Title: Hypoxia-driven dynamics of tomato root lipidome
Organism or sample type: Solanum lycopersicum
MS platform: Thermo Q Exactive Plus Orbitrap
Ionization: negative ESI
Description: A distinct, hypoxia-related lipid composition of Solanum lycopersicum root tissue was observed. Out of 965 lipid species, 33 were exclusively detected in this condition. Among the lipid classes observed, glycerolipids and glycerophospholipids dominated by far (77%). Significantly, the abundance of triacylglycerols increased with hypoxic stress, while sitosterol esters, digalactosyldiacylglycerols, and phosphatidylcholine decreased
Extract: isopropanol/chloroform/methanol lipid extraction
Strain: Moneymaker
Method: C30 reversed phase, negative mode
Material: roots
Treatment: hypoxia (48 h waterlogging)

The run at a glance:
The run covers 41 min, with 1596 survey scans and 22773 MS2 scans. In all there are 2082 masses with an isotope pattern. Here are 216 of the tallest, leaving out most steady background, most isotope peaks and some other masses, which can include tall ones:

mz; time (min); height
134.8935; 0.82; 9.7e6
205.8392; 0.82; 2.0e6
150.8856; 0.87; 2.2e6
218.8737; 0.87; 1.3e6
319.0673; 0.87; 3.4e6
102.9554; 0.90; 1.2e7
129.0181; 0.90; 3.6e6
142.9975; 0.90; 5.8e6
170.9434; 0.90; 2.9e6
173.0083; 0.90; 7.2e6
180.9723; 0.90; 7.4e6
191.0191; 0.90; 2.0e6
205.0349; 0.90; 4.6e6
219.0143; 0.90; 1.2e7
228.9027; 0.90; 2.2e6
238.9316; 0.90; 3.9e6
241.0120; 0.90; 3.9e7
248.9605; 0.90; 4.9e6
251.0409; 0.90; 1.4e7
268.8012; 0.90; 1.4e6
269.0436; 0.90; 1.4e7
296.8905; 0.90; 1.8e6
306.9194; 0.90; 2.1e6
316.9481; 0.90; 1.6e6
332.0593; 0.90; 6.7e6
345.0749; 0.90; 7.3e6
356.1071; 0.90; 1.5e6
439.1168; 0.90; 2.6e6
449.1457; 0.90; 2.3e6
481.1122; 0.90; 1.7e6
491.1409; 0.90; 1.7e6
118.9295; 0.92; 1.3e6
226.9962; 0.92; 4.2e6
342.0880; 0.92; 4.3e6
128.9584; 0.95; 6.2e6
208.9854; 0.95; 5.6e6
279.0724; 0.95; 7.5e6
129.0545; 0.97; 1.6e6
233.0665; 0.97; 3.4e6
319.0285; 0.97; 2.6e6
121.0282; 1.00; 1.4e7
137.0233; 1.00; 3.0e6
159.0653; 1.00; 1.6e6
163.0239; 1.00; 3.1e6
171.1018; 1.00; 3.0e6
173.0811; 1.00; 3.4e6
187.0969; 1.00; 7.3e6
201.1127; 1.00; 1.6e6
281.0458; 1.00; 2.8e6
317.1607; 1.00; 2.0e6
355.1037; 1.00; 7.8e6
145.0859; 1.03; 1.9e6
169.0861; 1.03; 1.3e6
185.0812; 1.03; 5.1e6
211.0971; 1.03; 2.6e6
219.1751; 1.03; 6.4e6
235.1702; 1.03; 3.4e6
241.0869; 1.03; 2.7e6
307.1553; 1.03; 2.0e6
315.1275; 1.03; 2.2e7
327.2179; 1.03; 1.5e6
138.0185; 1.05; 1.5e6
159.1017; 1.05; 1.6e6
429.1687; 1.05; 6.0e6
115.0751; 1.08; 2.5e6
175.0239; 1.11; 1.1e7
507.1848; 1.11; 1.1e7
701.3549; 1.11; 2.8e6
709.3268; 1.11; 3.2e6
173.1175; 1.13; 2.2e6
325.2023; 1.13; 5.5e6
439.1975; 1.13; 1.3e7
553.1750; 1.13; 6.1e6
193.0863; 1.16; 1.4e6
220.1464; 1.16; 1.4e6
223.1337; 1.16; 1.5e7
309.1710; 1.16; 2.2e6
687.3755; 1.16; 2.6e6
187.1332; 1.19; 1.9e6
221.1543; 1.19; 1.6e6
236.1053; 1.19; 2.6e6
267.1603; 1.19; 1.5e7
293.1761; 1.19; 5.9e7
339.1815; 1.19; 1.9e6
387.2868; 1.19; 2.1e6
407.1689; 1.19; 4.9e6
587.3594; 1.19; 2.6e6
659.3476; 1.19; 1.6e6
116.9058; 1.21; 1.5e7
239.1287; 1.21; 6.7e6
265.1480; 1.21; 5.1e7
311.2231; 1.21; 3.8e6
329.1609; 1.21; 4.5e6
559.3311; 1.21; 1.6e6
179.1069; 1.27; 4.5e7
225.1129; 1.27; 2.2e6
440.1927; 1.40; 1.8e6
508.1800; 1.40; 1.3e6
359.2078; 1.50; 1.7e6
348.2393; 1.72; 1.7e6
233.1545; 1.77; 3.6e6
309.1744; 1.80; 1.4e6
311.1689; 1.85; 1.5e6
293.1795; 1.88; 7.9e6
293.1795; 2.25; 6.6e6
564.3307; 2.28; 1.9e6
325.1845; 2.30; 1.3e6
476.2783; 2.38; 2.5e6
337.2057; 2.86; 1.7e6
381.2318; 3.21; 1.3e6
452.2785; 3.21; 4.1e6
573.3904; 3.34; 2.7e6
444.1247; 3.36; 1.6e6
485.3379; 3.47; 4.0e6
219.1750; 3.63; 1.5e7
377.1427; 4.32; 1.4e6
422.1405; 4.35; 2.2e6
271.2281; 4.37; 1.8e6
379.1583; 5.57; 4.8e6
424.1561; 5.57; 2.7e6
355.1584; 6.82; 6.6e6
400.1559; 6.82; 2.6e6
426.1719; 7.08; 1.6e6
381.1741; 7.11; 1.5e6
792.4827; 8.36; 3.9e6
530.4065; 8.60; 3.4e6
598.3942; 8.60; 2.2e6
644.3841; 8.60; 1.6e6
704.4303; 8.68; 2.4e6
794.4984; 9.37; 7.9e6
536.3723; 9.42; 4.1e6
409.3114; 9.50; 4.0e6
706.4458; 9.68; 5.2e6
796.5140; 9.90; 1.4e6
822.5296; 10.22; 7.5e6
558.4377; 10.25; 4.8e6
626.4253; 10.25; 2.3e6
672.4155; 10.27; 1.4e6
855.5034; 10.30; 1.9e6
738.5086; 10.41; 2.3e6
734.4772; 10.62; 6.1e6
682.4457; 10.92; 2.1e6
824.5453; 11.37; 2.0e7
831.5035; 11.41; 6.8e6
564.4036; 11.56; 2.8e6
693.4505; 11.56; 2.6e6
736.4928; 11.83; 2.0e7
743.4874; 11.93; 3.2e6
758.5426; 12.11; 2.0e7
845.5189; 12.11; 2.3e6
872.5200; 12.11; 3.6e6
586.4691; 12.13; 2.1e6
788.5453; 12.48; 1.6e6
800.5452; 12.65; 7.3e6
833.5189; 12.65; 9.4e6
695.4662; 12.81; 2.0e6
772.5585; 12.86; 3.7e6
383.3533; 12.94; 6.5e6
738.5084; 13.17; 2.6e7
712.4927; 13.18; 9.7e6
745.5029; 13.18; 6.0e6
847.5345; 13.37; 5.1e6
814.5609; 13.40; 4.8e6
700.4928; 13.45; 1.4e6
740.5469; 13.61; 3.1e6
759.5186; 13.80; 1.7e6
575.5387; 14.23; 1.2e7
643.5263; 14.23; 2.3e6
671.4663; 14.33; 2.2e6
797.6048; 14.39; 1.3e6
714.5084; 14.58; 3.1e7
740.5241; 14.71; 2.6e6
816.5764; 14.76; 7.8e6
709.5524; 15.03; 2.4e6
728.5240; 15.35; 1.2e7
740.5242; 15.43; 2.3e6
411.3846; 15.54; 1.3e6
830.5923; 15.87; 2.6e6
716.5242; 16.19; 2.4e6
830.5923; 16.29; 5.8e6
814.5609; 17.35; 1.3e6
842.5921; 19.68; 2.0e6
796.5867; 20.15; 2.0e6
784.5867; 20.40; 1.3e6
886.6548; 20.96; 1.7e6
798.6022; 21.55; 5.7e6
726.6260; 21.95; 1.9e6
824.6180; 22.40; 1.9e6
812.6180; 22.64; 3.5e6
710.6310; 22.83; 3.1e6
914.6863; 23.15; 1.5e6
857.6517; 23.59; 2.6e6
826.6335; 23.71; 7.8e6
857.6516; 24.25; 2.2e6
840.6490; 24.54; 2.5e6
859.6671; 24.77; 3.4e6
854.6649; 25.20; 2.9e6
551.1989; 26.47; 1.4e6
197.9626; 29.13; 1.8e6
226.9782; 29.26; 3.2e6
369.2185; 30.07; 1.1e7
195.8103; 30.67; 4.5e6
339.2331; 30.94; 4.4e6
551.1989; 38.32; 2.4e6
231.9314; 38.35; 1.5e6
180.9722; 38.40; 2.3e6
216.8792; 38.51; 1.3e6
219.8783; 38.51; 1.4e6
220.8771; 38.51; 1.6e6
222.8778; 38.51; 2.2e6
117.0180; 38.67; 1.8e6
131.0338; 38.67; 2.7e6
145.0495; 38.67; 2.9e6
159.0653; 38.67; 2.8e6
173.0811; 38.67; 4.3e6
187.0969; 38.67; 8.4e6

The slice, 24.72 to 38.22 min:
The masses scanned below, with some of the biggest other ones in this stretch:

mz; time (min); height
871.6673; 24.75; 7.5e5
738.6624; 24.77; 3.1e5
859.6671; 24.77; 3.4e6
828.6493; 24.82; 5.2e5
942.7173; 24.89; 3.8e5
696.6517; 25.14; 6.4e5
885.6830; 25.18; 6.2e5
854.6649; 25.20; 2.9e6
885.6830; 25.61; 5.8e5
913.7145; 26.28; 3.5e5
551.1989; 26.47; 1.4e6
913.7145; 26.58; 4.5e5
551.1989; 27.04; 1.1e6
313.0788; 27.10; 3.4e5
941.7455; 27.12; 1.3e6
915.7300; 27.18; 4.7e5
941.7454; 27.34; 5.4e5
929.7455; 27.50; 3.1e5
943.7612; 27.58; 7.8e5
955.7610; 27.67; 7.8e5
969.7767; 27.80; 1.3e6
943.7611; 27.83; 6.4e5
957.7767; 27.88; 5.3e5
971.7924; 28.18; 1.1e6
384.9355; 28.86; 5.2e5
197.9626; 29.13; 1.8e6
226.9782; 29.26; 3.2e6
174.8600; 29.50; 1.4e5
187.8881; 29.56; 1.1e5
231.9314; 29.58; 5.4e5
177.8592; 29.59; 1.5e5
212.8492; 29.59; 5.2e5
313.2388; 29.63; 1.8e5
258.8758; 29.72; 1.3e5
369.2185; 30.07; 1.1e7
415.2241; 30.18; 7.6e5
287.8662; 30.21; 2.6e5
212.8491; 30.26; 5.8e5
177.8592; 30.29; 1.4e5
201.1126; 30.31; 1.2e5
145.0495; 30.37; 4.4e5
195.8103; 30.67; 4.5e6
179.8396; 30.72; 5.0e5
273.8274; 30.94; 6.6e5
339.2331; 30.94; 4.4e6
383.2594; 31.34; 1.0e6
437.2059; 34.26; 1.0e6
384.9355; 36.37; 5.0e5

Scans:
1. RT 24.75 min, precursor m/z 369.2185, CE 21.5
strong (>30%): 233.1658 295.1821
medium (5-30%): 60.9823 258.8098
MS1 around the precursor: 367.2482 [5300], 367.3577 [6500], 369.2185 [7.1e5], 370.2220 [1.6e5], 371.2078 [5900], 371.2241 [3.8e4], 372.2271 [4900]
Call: The ion is C22H29N2O3-. A better scan would help confirm this. Estimated probability 0.91.

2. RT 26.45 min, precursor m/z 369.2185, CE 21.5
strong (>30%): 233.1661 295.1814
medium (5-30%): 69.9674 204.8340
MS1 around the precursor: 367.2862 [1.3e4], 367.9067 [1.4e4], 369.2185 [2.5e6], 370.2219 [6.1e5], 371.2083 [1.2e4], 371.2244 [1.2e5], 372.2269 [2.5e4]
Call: Best ion formula, uncertain: C22H29N2O3-. A better scan would help confirm this. Estimated probability 0.80.

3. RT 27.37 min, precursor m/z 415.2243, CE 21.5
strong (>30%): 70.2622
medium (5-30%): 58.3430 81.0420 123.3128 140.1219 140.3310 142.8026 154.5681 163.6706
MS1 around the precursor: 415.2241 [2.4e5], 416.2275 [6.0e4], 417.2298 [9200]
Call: Best ion formula, uncertain: C23H31N2O5-. This ion alone may not settle the call. Some main peaks are unassigned, so the spectrum may be mixed.

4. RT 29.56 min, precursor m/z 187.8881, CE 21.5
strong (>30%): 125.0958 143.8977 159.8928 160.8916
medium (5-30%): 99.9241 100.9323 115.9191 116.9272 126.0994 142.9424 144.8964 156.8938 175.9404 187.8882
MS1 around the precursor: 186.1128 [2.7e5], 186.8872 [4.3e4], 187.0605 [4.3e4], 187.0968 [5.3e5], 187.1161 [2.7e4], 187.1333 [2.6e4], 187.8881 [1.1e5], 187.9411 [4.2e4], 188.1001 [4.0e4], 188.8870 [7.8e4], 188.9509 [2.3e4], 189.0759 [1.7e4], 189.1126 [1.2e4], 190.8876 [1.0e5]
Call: Likely inorganic or metal-containing ion. Estimated probability 0.80.

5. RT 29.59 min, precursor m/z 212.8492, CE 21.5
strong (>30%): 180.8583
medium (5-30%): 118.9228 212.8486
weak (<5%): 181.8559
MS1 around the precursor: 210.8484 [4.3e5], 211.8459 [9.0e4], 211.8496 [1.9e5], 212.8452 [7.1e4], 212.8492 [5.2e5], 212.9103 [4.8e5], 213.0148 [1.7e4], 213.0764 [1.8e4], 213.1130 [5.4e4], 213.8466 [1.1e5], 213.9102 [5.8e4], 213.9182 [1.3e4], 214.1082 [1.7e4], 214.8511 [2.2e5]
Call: Likely inorganic or metal-containing ion. Estimated probability 0.80. The spectrum may be mixed.

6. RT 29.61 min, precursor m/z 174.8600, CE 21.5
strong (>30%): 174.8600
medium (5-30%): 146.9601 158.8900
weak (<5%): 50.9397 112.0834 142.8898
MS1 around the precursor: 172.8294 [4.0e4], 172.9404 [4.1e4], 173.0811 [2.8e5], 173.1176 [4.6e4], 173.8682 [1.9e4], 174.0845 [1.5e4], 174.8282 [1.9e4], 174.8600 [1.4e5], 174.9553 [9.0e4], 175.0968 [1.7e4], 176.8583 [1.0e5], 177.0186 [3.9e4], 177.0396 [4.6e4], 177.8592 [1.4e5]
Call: Likely inorganic or metal-containing ion. A better scan would help confirm this. Estimated probability 0.78.

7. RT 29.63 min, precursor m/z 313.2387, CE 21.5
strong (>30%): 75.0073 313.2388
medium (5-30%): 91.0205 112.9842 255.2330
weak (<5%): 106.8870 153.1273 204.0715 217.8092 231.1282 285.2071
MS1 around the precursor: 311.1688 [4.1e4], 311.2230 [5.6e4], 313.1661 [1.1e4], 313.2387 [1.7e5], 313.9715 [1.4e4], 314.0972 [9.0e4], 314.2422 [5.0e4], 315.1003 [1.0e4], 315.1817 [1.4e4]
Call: C18H33O4-; most likely C18H34O4 as [M-H]-. No structure assigned. Some main peaks are unassigned, so the spectrum may be mixed.

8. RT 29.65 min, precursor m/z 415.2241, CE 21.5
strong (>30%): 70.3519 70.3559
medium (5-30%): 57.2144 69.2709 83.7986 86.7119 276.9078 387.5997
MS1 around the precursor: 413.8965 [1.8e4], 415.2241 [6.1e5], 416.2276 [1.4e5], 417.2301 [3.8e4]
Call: Best ion formula, uncertain: C23H31N2O5-. A better scan would help confirm this. Some main peaks are unassigned, so the spectrum may be mixed.

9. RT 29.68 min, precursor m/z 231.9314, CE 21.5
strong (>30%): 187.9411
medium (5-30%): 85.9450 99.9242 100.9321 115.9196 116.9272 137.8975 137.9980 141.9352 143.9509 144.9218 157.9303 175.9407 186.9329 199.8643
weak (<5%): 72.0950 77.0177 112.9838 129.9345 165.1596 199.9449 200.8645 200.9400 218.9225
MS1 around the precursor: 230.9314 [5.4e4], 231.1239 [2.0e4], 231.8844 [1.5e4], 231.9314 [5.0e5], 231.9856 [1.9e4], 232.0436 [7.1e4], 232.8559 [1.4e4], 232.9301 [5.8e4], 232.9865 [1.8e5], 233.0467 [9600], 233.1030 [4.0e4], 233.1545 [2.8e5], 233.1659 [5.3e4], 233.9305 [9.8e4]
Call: Likely inorganic or metal-containing ion. Estimated probability 0.80.

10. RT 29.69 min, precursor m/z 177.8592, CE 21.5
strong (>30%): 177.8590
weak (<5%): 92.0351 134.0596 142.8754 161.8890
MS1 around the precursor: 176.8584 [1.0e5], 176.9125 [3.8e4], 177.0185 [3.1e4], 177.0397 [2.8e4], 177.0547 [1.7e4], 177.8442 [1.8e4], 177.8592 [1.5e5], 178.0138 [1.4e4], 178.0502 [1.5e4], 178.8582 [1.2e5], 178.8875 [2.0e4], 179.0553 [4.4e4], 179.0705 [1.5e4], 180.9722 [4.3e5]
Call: Likely inorganic or metal-containing ion. A better scan would help confirm this. Estimated probability 0.78.

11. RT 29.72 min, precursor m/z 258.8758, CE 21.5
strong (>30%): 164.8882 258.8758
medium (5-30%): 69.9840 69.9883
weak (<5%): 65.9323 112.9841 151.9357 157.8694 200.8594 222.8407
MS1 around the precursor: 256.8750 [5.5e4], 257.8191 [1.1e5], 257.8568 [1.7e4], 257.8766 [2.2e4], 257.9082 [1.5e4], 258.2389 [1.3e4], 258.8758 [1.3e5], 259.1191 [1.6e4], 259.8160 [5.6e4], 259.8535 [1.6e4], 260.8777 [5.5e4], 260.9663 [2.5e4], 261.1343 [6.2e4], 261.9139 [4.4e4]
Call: Likely inorganic or metal-containing ion. Estimated probability 0.80.

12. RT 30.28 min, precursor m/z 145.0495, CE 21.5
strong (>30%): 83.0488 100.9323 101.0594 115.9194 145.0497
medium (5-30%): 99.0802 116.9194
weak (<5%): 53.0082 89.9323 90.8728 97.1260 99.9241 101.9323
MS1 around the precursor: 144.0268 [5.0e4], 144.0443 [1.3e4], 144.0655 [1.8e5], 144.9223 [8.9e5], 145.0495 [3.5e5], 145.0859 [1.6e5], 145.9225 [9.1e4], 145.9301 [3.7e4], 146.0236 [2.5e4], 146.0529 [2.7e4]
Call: Likely inorganic or metal-containing ion. A better scan would help confirm this. Estimated probability 0.78. The spectrum may be mixed.

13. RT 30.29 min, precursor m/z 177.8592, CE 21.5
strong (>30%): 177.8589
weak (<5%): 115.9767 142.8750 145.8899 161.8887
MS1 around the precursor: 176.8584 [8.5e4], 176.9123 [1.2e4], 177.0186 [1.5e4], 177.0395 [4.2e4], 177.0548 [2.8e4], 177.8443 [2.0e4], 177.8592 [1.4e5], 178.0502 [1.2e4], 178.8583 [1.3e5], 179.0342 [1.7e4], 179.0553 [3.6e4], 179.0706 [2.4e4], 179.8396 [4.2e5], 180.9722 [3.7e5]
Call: Likely inorganic or metal-containing ion. A better scan would help confirm this. Estimated probability 0.78.

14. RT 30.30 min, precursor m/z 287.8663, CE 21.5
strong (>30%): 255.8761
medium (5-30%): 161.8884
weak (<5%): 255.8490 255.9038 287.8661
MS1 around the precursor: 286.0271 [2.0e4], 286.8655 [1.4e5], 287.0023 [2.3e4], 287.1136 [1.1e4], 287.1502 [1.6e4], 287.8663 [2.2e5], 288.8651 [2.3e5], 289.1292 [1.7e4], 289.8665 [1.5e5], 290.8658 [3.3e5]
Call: Likely inorganic or metal-containing ion. A better scan would help confirm this. Estimated probability 0.78.

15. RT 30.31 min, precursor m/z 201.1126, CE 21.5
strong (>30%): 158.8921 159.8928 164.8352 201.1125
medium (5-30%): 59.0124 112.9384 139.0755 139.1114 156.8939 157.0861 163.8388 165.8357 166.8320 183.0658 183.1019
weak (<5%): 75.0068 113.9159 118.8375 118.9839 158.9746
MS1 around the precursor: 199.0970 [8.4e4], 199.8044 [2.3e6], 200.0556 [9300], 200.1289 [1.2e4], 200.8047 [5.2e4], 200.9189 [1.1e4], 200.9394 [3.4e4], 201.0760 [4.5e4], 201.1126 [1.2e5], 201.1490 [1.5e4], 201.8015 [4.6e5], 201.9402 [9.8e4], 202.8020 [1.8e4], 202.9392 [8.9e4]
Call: Best ion formula, uncertain: C10H17O4-. The spectrum may be mixed.

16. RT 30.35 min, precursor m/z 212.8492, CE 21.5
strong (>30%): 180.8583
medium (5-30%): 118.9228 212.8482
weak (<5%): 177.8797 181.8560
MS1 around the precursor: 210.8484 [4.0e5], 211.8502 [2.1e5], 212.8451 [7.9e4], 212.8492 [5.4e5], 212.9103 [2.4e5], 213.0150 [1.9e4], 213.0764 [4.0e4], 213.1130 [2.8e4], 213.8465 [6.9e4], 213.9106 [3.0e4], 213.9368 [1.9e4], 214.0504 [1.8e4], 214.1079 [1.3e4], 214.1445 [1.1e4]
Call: Likely inorganic or metal-containing ion. Estimated probability 0.80.

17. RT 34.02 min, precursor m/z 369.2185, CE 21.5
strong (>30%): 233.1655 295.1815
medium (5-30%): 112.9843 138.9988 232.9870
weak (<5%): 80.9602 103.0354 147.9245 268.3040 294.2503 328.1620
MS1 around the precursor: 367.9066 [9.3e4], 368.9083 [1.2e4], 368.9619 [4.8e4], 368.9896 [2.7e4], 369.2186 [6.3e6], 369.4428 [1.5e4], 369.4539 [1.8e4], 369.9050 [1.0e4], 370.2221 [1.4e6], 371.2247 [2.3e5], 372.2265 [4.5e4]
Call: Formula candidates: C22H29N2O3- 0.78. The first would be C22H30N2O3 as [M-H]-. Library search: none.

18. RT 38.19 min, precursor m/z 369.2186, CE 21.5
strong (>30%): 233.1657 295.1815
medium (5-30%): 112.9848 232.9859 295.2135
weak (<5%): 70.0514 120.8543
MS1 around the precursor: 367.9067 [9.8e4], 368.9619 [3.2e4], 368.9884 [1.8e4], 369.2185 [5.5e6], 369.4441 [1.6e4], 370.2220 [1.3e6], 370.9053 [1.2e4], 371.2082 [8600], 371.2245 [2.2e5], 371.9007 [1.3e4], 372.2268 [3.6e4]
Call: Best ion formula, uncertain: C22H29N2O3-. A better scan would help confirm this. Estimated probability 0.82.

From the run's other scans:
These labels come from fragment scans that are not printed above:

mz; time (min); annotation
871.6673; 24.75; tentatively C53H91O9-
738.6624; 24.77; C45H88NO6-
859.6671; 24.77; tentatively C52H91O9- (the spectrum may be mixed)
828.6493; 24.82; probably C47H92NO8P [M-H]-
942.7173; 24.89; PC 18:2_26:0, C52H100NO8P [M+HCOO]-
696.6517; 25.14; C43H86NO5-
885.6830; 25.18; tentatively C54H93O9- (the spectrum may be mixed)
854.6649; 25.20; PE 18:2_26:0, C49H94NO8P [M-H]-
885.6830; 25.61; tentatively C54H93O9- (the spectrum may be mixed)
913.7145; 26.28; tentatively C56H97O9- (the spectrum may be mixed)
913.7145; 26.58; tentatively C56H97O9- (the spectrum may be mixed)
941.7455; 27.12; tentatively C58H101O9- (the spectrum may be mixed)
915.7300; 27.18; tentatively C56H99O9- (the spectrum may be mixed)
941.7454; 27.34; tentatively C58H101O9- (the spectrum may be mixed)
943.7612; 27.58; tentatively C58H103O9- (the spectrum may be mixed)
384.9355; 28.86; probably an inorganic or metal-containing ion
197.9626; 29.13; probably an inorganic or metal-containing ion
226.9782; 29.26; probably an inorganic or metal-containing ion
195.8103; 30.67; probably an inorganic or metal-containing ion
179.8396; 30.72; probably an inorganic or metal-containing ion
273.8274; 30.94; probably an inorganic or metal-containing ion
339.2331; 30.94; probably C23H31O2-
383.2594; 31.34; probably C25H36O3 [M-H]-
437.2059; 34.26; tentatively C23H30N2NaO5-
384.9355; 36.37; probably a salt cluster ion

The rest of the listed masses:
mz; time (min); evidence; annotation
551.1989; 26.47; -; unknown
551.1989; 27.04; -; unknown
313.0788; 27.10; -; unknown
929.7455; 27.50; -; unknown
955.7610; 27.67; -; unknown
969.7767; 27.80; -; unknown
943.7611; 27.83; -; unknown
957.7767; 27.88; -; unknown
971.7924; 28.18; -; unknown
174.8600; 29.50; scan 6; probably an inorganic or metal-containing ion
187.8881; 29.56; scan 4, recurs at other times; probably an inorganic or metal-containing ion (perhaps background, or a peak's tail)
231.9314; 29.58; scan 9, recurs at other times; probably an inorganic or metal-containing ion (perhaps background, or a peak's tail)
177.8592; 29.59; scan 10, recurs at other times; probably an inorganic or metal-containing ion (perhaps background, or a peak's tail)
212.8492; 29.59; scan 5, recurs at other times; probably an inorganic or metal-containing ion (perhaps background, or a peak's tail)
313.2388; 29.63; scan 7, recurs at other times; probably C18H34O4 [M-H]- (the spectrum may be mixed) (perhaps background, or a peak's tail)
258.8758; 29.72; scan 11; probably an inorganic or metal-containing ion
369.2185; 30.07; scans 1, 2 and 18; probably C22H29N2O3-
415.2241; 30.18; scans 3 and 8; tentatively C23H31N2O5- (the spectrum may be mixed)
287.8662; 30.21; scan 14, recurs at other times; probably an inorganic or metal-containing ion (perhaps background, or a peak's tail)
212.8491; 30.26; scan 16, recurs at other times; probably an inorganic or metal-containing ion (perhaps background, or a peak's tail)
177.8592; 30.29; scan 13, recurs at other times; probably an inorganic or metal-containing ion (perhaps background, or a peak's tail)
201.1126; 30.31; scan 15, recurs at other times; tentatively C10H17O4- (the spectrum may be mixed) (perhaps background, or a peak's tail)
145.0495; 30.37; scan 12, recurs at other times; probably an inorganic or metal-containing ion (perhaps background, or a peak's tail)